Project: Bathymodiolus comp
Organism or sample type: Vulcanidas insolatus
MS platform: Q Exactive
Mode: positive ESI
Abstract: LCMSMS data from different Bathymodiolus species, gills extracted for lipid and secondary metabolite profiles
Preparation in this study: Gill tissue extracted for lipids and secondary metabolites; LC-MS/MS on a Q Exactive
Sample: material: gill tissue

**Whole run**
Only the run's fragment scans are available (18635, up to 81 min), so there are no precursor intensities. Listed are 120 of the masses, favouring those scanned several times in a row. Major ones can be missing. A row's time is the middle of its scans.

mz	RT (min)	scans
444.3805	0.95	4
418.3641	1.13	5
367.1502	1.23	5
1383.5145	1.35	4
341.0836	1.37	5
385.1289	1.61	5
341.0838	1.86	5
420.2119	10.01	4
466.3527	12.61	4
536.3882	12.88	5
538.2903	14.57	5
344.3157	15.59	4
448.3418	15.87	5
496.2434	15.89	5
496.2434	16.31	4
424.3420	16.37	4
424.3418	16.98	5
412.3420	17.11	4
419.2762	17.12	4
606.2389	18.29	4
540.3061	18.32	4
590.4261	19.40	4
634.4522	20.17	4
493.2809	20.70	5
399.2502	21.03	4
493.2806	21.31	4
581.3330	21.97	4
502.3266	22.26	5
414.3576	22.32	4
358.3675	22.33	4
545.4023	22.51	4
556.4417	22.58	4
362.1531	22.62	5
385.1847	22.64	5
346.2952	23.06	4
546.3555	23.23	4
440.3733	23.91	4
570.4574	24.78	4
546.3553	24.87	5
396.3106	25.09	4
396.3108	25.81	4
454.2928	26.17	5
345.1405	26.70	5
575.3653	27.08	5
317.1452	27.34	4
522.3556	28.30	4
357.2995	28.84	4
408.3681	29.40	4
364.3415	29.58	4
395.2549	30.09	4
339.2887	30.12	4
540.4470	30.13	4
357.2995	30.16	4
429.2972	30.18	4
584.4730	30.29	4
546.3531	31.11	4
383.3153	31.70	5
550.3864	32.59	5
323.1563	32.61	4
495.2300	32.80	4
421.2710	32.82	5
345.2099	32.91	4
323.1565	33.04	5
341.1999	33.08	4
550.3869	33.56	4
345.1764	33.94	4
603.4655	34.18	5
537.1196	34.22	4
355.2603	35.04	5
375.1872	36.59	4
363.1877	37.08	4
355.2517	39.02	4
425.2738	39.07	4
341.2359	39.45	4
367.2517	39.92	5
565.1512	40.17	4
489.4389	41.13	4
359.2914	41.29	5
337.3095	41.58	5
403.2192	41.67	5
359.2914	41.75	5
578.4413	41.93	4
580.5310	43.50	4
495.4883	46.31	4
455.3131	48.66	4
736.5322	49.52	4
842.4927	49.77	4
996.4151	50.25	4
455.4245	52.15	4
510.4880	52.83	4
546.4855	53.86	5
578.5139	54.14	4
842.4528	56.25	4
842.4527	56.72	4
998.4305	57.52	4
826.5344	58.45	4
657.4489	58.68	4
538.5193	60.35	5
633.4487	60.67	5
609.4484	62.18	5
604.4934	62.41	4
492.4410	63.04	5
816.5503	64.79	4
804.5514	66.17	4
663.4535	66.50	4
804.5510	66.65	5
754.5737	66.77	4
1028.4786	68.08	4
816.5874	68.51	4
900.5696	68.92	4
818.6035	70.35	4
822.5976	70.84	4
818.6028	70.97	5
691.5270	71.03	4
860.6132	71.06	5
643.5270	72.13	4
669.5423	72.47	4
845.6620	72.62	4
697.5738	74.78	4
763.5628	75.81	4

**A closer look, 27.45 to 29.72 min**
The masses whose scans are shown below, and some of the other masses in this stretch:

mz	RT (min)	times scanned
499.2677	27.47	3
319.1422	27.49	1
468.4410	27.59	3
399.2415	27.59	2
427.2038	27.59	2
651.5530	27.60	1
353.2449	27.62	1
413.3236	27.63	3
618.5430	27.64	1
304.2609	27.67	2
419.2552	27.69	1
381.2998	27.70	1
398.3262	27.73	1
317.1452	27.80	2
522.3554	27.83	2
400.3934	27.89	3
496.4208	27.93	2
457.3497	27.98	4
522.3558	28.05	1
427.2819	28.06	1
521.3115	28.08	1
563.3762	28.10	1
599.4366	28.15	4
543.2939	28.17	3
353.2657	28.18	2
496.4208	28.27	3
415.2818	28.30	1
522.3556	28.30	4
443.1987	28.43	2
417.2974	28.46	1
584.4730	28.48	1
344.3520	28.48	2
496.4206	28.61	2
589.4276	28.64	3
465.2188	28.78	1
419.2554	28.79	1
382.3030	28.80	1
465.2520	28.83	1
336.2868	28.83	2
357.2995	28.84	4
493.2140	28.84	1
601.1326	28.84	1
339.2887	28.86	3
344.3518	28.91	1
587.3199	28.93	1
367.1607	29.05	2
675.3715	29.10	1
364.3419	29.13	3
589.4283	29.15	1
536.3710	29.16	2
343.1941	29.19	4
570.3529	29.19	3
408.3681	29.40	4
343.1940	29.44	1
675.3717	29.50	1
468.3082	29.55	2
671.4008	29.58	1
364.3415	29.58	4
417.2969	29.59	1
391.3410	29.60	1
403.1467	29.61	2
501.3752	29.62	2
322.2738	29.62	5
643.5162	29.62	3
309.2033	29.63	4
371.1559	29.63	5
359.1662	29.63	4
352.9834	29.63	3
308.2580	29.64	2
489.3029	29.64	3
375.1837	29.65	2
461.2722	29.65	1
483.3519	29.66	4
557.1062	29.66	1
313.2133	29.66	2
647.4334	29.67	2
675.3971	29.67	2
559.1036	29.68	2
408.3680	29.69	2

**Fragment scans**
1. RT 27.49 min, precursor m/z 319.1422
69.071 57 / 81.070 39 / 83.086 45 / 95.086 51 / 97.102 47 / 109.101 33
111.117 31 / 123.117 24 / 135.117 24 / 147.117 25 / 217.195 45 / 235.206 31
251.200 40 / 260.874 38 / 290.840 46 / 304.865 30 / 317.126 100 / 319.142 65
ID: Formula only (level 4): ion C18H18F3N2+; adduct uncertain.
Peaks: 69.071 C5H9+; 81.070 C6H9+; 83.086 C6H11+; 95.086 C7H11+; 97.102 C7H13+; 109.101 C8H13+; 111.117 C8H15+; 123.117 C9H15+; 135.117 C10H15+; 147.117 C11H15+; 319.142 C18H18F3N2+ (precursor)

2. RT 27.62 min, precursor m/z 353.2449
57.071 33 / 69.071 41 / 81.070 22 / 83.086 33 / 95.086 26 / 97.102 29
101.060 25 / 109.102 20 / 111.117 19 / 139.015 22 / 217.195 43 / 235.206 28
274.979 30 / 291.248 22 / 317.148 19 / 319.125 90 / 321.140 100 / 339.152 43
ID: By mass alone: 111.117 C8H15+, 109.102 C8H13+, 101.060 C5H9O2+, 97.102 C7H13+, 95.086 C7H11+, 83.086 C6H11+, 81.070 C6H9+, 69.071 C5H9+. No formula scored well. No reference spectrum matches.

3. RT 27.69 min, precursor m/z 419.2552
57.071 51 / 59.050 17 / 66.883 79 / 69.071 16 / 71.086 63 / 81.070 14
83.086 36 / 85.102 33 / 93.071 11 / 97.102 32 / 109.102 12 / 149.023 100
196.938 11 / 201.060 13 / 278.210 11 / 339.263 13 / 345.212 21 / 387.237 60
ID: Ion formula probably C23H40KO4+. Another ion of the same compound would help confirm this.

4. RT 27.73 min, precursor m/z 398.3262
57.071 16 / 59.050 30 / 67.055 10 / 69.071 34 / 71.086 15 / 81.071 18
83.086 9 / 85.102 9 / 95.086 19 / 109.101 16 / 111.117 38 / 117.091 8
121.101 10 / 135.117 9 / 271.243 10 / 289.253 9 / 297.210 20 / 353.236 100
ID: The ion is C23H44NO4+. (p = 0.97).
Peaks: 57.071 C4H9+; 59.050 C3H7O+; 67.055 C5H7+; 69.071 C5H9+; 71.086 C5H11+; 81.071 C6H9+; 83.086 C6H11+; 85.102 C6H13+; 95.086 C7H11+; 109.101 C8H13+; 111.117 C8H15+; 117.091 C6H13O2+; 121.101 C9H13+; 135.117 C10H15+; 271.243 C20H31+; 289.253 C20H33O+

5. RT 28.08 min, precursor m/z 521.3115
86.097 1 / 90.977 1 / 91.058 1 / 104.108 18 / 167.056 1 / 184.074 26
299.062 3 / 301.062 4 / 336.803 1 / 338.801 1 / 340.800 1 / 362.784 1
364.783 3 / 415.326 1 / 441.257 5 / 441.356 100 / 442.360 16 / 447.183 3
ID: Neutral losses: SO3 to 441.356. By mass alone: 104.108 C5H14NO+. Often a marker: 104.108 (choline); isomers are possible. No formula scored well. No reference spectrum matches.

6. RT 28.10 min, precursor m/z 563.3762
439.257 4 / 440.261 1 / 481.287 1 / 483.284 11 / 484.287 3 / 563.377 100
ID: The ion is C27H56NaO10+. Another ion of the same compound would help confirm this.

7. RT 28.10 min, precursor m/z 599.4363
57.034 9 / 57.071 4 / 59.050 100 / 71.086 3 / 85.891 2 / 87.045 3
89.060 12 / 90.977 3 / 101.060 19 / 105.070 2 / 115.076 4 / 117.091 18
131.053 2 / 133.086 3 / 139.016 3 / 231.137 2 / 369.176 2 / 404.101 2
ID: Tentatively CC(O)COC(C)COC(C)COC(C)COC(C)COCC(C)OCC(C)OCC(C)OCC(C)OCC(C)O or a related isomer (C30H62O11, [M+H]+). (p = 0.52). Likely class: Organooxygen compounds.
Peaks: 57.034 C3H5O+; 57.071 C4H9+; 59.050 C3H7O+; 89.060 C4H9O2+; 101.060 C5H9O2+; 117.091 C6H13O2+

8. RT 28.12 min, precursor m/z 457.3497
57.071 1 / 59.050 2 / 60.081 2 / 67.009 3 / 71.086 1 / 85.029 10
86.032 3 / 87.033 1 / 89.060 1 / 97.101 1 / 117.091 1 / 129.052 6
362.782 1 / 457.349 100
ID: By mass alone: 117.091 C6H13O2+, 89.060 C4H9O2+, 85.029 C4H5O2+, 71.086 C5H11+, 60.081 C3H10N+, 57.071 C4H9+. Often a marker: 85.029 (the acylcarnitine marker); isomers are possible. No formula scored well. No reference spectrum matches.

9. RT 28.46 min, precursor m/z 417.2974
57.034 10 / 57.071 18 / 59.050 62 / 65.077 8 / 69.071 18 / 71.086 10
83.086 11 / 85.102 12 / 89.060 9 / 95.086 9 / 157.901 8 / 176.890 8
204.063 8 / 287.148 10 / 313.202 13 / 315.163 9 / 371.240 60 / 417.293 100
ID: By mass alone: 95.086 C7H11+, 89.060 C4H9O2+, 85.102 C6H13+, 83.086 C6H11+, 69.071 C5H9+. No formula scored well. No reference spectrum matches.

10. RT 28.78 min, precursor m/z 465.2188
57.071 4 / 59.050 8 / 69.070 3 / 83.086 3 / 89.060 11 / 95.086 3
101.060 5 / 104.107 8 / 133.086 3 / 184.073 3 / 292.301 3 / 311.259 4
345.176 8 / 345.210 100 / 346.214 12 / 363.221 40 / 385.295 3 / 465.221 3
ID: By mass alone: 104.107 C5H14NO+, 101.060 C5H9O2+, 89.060 C4H9O2+. No formula scored well. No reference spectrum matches.

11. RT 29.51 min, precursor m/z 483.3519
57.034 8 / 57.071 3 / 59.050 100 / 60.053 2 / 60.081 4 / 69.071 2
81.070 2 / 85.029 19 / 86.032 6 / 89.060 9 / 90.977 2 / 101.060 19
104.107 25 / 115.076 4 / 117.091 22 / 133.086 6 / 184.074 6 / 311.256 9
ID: Likely formula C24H50O9 ([M+H]+, ion C24H51O9+). (p = 0.84). Likely class: Organooxygen compounds.
Peaks: 57.034 C3H5O+; 59.050 C3H7O+; 85.029 C4H5O2+; 89.060 C4H9O2+; 101.060 C5H9O2+; 115.076 C6H11O2+; 117.091 C6H13O2+; 133.086 C6H13O3+

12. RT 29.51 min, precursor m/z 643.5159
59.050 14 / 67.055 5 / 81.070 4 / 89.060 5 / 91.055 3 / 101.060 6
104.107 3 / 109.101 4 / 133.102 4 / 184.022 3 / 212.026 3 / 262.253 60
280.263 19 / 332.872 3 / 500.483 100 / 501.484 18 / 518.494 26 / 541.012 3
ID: Tentatively CCCCCCCCCC=CCCC=CC(O)C(COP(=O)(O)CCN)NC(=O)CCCCCCCCCCCCCCC or a related isomer (C36H71N2O5P, [M+H]+). (p = 0.52). Likely class: Sphingolipids.
Structure candidates for C36H71N2O5P [M+H]+, most likely first: CCCCCCCCCC=CCCC=CC(O)C(COP(=O)(O)CCN)NC(=O)CCCCCCCCCCCCCCC (0.37); none of these (0.63)
Peaks: 59.050 C3H7O+; 67.055 C5H7+; 101.060 C5H9O2+; 262.253 C18H32N+; 500.483 C34H62NO+; 518.494 C34H64NO2+

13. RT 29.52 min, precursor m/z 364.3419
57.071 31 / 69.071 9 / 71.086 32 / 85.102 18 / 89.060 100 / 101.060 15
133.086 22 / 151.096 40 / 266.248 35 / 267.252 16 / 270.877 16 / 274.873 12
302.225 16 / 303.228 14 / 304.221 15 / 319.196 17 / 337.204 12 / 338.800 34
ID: Tentatively 2-[2-(2-tetradecoxyethoxy)ethoxy]ethanol, CCCCCCCCCCCCCCOCCOCCOCCO or a related isomer (C20H42O4, [M+NH4]+). (p = 0.58). Likely class: Organooxygen compounds. This scan alone may not settle the call.
Peaks: 57.071 C4H9+; 69.071 C5H9+; 71.086 C5H11+; 85.102 C6H13+; 101.060 C5H9O2+; 151.096 C6H15O4+

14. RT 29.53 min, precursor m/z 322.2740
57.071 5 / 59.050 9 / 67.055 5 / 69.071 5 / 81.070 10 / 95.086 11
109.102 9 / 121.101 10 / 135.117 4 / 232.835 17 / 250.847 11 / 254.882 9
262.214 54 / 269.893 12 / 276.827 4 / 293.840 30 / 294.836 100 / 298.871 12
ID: Likely formula C20H32O2 ([M+NH4]+, ion C20H36NO2+). Some main peaks are unassigned, so the spectrum may be mixed.

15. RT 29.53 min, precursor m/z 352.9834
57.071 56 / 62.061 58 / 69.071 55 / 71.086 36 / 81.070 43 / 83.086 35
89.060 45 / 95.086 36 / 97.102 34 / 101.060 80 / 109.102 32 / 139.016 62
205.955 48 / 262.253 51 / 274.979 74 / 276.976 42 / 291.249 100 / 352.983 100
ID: By mass alone: 109.102 C8H13+, 101.060 C5H9O2+, 97.102 C7H13+, 95.086 C7H11+, 89.060 C4H9O2+, 83.086 C6H11+, 81.070 C6H9+, 71.086 C5H11+, 69.071 C5H9+. Often a marker: 89.060 (polyethylene glycol unit); isomers are possible. No formula scored well. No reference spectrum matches.

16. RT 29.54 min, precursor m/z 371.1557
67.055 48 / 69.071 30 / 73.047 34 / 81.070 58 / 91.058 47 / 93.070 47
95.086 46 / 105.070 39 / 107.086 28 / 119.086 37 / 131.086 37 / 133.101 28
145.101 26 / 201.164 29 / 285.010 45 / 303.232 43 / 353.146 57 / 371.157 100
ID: Neutral losses: H2O to 353.146. Formula candidates: C14H27O11+, score 0.61; C15H23N4O7+, score 0.34. Top candidate: [M+H]+ of C14H26O11. Under C14H27O11+: assigned product ions: 353.146 C14H25O10+, 145.101 C11H13+, 133.101 C10H13+, 131.086 C10H11+, 119.086 C9H11+, 107.086 C8H11+, 105.070 C8H9+, 95.086 C7H11+, 93.070 C7H9+, 81.070 C6H9+, 69.071 C5H9+, 67.055 C5H7+. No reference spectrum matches.

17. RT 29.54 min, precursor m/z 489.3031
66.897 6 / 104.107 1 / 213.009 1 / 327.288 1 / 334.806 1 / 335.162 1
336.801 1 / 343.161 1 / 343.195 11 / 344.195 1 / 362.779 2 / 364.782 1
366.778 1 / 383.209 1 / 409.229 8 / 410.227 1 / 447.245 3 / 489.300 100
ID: By mass alone: 104.107 C5H14NO+. No formula scored well. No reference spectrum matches.

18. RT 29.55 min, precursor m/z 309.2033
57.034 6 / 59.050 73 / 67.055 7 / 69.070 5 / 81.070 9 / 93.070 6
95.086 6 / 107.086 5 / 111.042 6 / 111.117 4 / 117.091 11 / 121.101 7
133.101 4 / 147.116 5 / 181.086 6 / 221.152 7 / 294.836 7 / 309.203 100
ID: Likely formula C16H30O4 ([M+Na]+, ion C16H30NaO4+). (p = 0.79).
Structure candidates for C16H30O4 [M+Na]+, most likely first: 3-butanoyloxydodecanoic acid, CCCCCCCCCC(CC(=O)O)OC(=O)CCC (0.15); CCCCCCCCCCC(OC(=O)CCC)C(=O)O (in silico) (0.03); none of these (0.82)
Peaks: 57.034 C3H5O+; 59.050 C3H7O+; 67.055 C5H7+; 69.070 C5H9+; 81.070 C6H9+; 93.070 C7H9+; 95.086 C7H11+; 107.086 C8H11+; 111.042 C4H8NaO2+; 111.117 C8H15+; 117.091 C6H13O2+; 121.101 C9H13+; 133.101 C10H13+; 147.116 C11H15+; 221.152 C12H22NaO2+; 309.203 C16H30NaO4+ (precursor)

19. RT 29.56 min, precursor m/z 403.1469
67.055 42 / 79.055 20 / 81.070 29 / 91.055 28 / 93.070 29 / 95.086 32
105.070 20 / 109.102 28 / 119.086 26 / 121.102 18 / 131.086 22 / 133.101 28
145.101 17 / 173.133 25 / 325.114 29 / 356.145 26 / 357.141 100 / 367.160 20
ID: By mass alone: 173.133 C13H17+, 133.101 C10H13+, 131.086 C10H11+, 121.102 C9H13+, 119.086 C9H11+, 109.102 C8H13+, 105.070 C8H9+, 95.086 C7H11+, 93.070 C7H9+, 91.055 C7H7+, 81.070 C6H9+, 79.055 C6H7+, 67.055 C5H7+. Often a marker: 91.055 (benzyl or tropylium); isomers are possible. No formula scored well. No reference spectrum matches.

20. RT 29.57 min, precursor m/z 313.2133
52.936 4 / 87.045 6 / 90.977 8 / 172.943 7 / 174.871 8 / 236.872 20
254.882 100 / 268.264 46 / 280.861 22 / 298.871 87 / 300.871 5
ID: The ion is C19H30NaO2+. Another ion of the same compound would help confirm this. Some main peaks are unassigned, so the spectrum may be mixed.

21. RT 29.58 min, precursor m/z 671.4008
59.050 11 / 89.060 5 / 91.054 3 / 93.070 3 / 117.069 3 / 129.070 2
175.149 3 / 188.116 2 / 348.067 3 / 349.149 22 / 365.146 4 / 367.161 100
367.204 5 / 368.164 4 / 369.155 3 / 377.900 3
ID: Ion formula probably C35H59O12+. (p = 0.59).
Peaks: 59.050 C3H7O+; 89.060 C4H9O2+; 349.149 C15H25O9+; 367.161 C15H27O10+

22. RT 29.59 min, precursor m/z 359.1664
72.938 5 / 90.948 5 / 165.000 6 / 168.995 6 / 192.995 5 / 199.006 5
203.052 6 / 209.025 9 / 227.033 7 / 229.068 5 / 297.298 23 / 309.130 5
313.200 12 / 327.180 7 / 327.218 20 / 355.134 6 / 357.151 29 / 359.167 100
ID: No formula scored well. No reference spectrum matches.

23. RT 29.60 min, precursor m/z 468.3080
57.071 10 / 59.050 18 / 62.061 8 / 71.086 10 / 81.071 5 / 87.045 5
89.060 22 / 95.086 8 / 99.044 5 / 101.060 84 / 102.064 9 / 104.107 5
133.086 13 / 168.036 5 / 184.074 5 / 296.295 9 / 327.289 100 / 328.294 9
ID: The ion is C22H47NO7P+. (p = 0.99). Likely class: Glycerophospholipids.
Peaks: 57.071 C4H9+; 59.050 C3H7O+; 62.061 C2H8NO+; 71.086 C5H11+; 81.071 C6H9+; 87.045 C4H7O2+; 89.060 C4H9O2+; 95.086 C7H11+; 99.044 C5H7O2+; 101.060 C5H9O2+; 104.107 C5H14NO+; 133.086 C6H13O3+; 184.074 C5H15NO4P+; 296.295 C19H38NO+

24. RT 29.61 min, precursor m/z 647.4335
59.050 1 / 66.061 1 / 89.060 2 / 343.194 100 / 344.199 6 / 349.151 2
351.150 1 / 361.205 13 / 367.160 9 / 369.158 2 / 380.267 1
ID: No formula scored well. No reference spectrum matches.

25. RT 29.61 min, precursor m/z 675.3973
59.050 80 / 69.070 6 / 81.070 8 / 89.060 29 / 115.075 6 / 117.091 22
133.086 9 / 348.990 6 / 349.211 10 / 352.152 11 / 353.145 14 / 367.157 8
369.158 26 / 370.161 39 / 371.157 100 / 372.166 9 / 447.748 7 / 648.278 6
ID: By mass alone: 133.086 C6H13O3+, 117.091 C6H13O2+, 115.075 C6H11O2+, 89.060 C4H9O2+, 81.070 C6H9+, 69.070 C5H9+. Often a marker: 89.060 (polyethylene glycol unit); isomers are possible. No formula scored well. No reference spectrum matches.

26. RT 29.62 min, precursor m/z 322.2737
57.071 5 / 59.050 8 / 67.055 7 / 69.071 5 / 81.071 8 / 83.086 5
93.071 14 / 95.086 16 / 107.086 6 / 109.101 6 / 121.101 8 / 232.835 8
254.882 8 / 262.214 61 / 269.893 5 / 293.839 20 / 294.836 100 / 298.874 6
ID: Likely formula C20H32O2 ([M+NH4]+, ion C20H36NO2+). Some main peaks are unassigned, so the spectrum may be mixed.

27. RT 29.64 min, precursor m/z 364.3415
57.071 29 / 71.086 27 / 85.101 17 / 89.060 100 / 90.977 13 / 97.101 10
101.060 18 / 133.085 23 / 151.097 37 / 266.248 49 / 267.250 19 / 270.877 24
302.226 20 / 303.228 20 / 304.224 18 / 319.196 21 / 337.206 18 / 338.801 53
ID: Tentatively 2-[2-(2-tetradecoxyethoxy)ethoxy]ethanol, CCCCCCCCCCCCCCOCCOCCOCCO or a related isomer (C20H42O4, [M+NH4]+). (p = 0.58). Likely class: Organooxygen compounds. This scan alone may not settle the call.
Peaks: 57.071 C4H9+; 71.086 C5H11+; 85.101 C6H13+; 97.101 C7H13+; 101.060 C5H9O2+; 151.097 C6H15O4+

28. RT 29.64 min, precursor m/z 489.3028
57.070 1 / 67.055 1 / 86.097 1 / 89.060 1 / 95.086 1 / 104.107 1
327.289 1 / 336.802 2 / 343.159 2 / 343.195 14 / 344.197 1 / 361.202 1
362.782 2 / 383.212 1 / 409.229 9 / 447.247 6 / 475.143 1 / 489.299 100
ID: By mass alone: 104.107 C5H14NO+, 95.086 C7H11+, 89.060 C4H9O2+, 86.097 C5H12N+, 67.055 C5H7+, 57.070 C4H9+. No formula scored well. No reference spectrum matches.

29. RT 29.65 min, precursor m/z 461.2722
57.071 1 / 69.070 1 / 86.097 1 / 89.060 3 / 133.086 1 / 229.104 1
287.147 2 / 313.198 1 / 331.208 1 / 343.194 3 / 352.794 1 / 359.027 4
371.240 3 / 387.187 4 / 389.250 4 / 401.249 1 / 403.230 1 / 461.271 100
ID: By mass alone: 133.086 C6H13O3+, 89.060 C4H9O2+, 86.097 C5H12N+, 69.070 C5H9+. Often a marker: 133.086 (polyethylene glycol unit), 89.060 (polyethylene glycol unit), 86.097 (leucine or isoleucine immonium); isomers are possible. No formula scored well. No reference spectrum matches.

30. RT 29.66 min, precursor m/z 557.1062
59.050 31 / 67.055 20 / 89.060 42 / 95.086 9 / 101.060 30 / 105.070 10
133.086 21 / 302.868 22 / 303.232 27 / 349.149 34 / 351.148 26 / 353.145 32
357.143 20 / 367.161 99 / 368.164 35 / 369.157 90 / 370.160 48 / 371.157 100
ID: By mass alone: 133.086 C6H13O3+, 101.060 C5H9O2+, 95.086 C7H11+, 89.060 C4H9O2+, 67.055 C5H7+, 59.050 C3H7O+. Often a marker: 133.086 (polyethylene glycol unit), 89.060 (polyethylene glycol unit); isomers are possible. No formula scored well. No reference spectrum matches.

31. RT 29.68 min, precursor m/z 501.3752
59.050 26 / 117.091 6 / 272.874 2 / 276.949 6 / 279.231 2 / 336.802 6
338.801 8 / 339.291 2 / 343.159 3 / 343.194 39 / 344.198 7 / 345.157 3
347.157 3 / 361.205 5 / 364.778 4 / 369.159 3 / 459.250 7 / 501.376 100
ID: Ion formula probably C26H54NaO7+. Another ion of the same compound would help confirm this.

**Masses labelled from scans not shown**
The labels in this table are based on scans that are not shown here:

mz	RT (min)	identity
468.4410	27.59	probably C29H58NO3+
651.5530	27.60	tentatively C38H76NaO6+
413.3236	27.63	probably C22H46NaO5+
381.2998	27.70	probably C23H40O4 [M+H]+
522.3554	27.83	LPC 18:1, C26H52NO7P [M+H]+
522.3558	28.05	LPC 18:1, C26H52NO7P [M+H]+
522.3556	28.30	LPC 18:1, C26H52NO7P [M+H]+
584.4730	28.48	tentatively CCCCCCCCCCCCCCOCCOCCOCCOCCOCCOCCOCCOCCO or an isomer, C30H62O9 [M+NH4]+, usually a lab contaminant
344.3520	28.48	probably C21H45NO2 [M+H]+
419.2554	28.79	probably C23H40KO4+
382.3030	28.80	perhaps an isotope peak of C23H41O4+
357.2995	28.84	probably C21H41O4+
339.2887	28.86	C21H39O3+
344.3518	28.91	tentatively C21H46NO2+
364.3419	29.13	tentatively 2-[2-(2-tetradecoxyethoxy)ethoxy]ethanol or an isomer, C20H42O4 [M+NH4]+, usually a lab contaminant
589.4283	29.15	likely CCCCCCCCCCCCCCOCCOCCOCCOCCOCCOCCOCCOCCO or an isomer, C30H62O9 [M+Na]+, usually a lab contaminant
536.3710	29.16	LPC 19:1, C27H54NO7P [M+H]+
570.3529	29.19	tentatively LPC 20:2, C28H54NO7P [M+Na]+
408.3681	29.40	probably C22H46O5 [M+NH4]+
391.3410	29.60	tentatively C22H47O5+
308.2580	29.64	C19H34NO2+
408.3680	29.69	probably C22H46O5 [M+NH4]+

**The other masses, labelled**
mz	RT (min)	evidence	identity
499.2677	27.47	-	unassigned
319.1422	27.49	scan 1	C18H18F3N2+
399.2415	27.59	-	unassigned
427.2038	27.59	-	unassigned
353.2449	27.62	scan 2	unassigned
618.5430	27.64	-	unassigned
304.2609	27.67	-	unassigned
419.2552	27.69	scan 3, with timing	probably [M+K]+ of the molecule that gives 381.2998 (C23H40O4)
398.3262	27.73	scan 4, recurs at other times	C23H44NO4+ (perhaps background, or a peak's tail)
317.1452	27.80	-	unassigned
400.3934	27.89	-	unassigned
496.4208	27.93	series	probably an ethoxylated polymer, in a series 44.026 Da apart in neutral mass
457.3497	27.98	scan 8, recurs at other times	unassigned (perhaps background, or a peak's tail)
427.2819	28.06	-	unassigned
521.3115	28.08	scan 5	unassigned
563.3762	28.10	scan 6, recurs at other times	probably C27H56NaO10+ (perhaps background, or a peak's tail)
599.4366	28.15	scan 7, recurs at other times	tentatively CC(O)COC(C)COC(C)COC(C)COC(C)COCC(C)OCC(C)OCC(C)OCC(C)OCC(C)O or an isomer, C30H62O11 [M+H]+, usually a lab contaminant (perhaps background, or a peak's tail)
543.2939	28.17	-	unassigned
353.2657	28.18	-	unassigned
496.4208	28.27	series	probably an ethoxylated polymer, in a series 44.026 Da apart in neutral mass
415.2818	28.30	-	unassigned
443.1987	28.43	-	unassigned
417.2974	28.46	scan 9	unassigned
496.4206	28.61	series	probably an ethoxylated polymer, in a series 44.026 Da apart in neutral mass
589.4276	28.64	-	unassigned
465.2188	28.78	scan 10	unassigned
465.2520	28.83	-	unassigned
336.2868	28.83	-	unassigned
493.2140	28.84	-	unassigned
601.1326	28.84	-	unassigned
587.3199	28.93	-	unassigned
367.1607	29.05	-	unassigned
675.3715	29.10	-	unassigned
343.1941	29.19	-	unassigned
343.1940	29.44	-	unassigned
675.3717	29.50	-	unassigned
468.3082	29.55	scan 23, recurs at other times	C22H47NO7P+ (perhaps background, or a peak's tail)
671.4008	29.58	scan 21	tentatively C35H59O12+
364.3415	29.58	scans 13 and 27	tentatively 2-[2-(2-tetradecoxyethoxy)ethoxy]ethanol or an isomer, C20H42O4 [M+NH4]+, usually a lab contaminant
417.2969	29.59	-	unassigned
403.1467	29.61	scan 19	unassigned
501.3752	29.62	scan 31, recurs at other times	tentatively C26H54NaO7+ (perhaps background, or a peak's tail)
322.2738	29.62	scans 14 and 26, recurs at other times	probably C20H32O2 [M+NH4]+ (the spectrum may be mixed) (perhaps background, or a peak's tail)
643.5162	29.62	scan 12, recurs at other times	tentatively CCCCCCCCCC=CCCC=CC(O)C(COP(=O)(O)CCN)NC(=O)CCCCCCCCCCCCCCC or an isomer, C36H71N2O5P [M+H]+ (perhaps background, or a peak's tail)
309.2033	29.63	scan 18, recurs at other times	probably C16H30O4 [M+Na]+ (perhaps background, or a peak's tail)
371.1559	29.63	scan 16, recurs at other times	unassigned (perhaps background, or a peak's tail)
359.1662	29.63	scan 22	unassigned
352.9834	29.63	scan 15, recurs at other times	unassigned (perhaps background, or a peak's tail)
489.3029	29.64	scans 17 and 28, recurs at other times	unassigned (perhaps background, or a peak's tail)
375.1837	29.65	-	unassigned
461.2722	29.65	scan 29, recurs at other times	unassigned (perhaps background, or a peak's tail)
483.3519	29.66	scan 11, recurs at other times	probably C24H50O9 [M+H]+ (perhaps background, or a peak's tail)
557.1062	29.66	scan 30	unassigned
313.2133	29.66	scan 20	probably C19H30NaO2+ (the spectrum may be mixed)
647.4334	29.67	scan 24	unassigned
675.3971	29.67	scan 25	unassigned
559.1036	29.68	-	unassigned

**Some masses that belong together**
- At 27.70 min, 2 masses probably come from one molecule, C23H40O4: 381.2998 [M+H]+ and 419.2552 [M+K]+.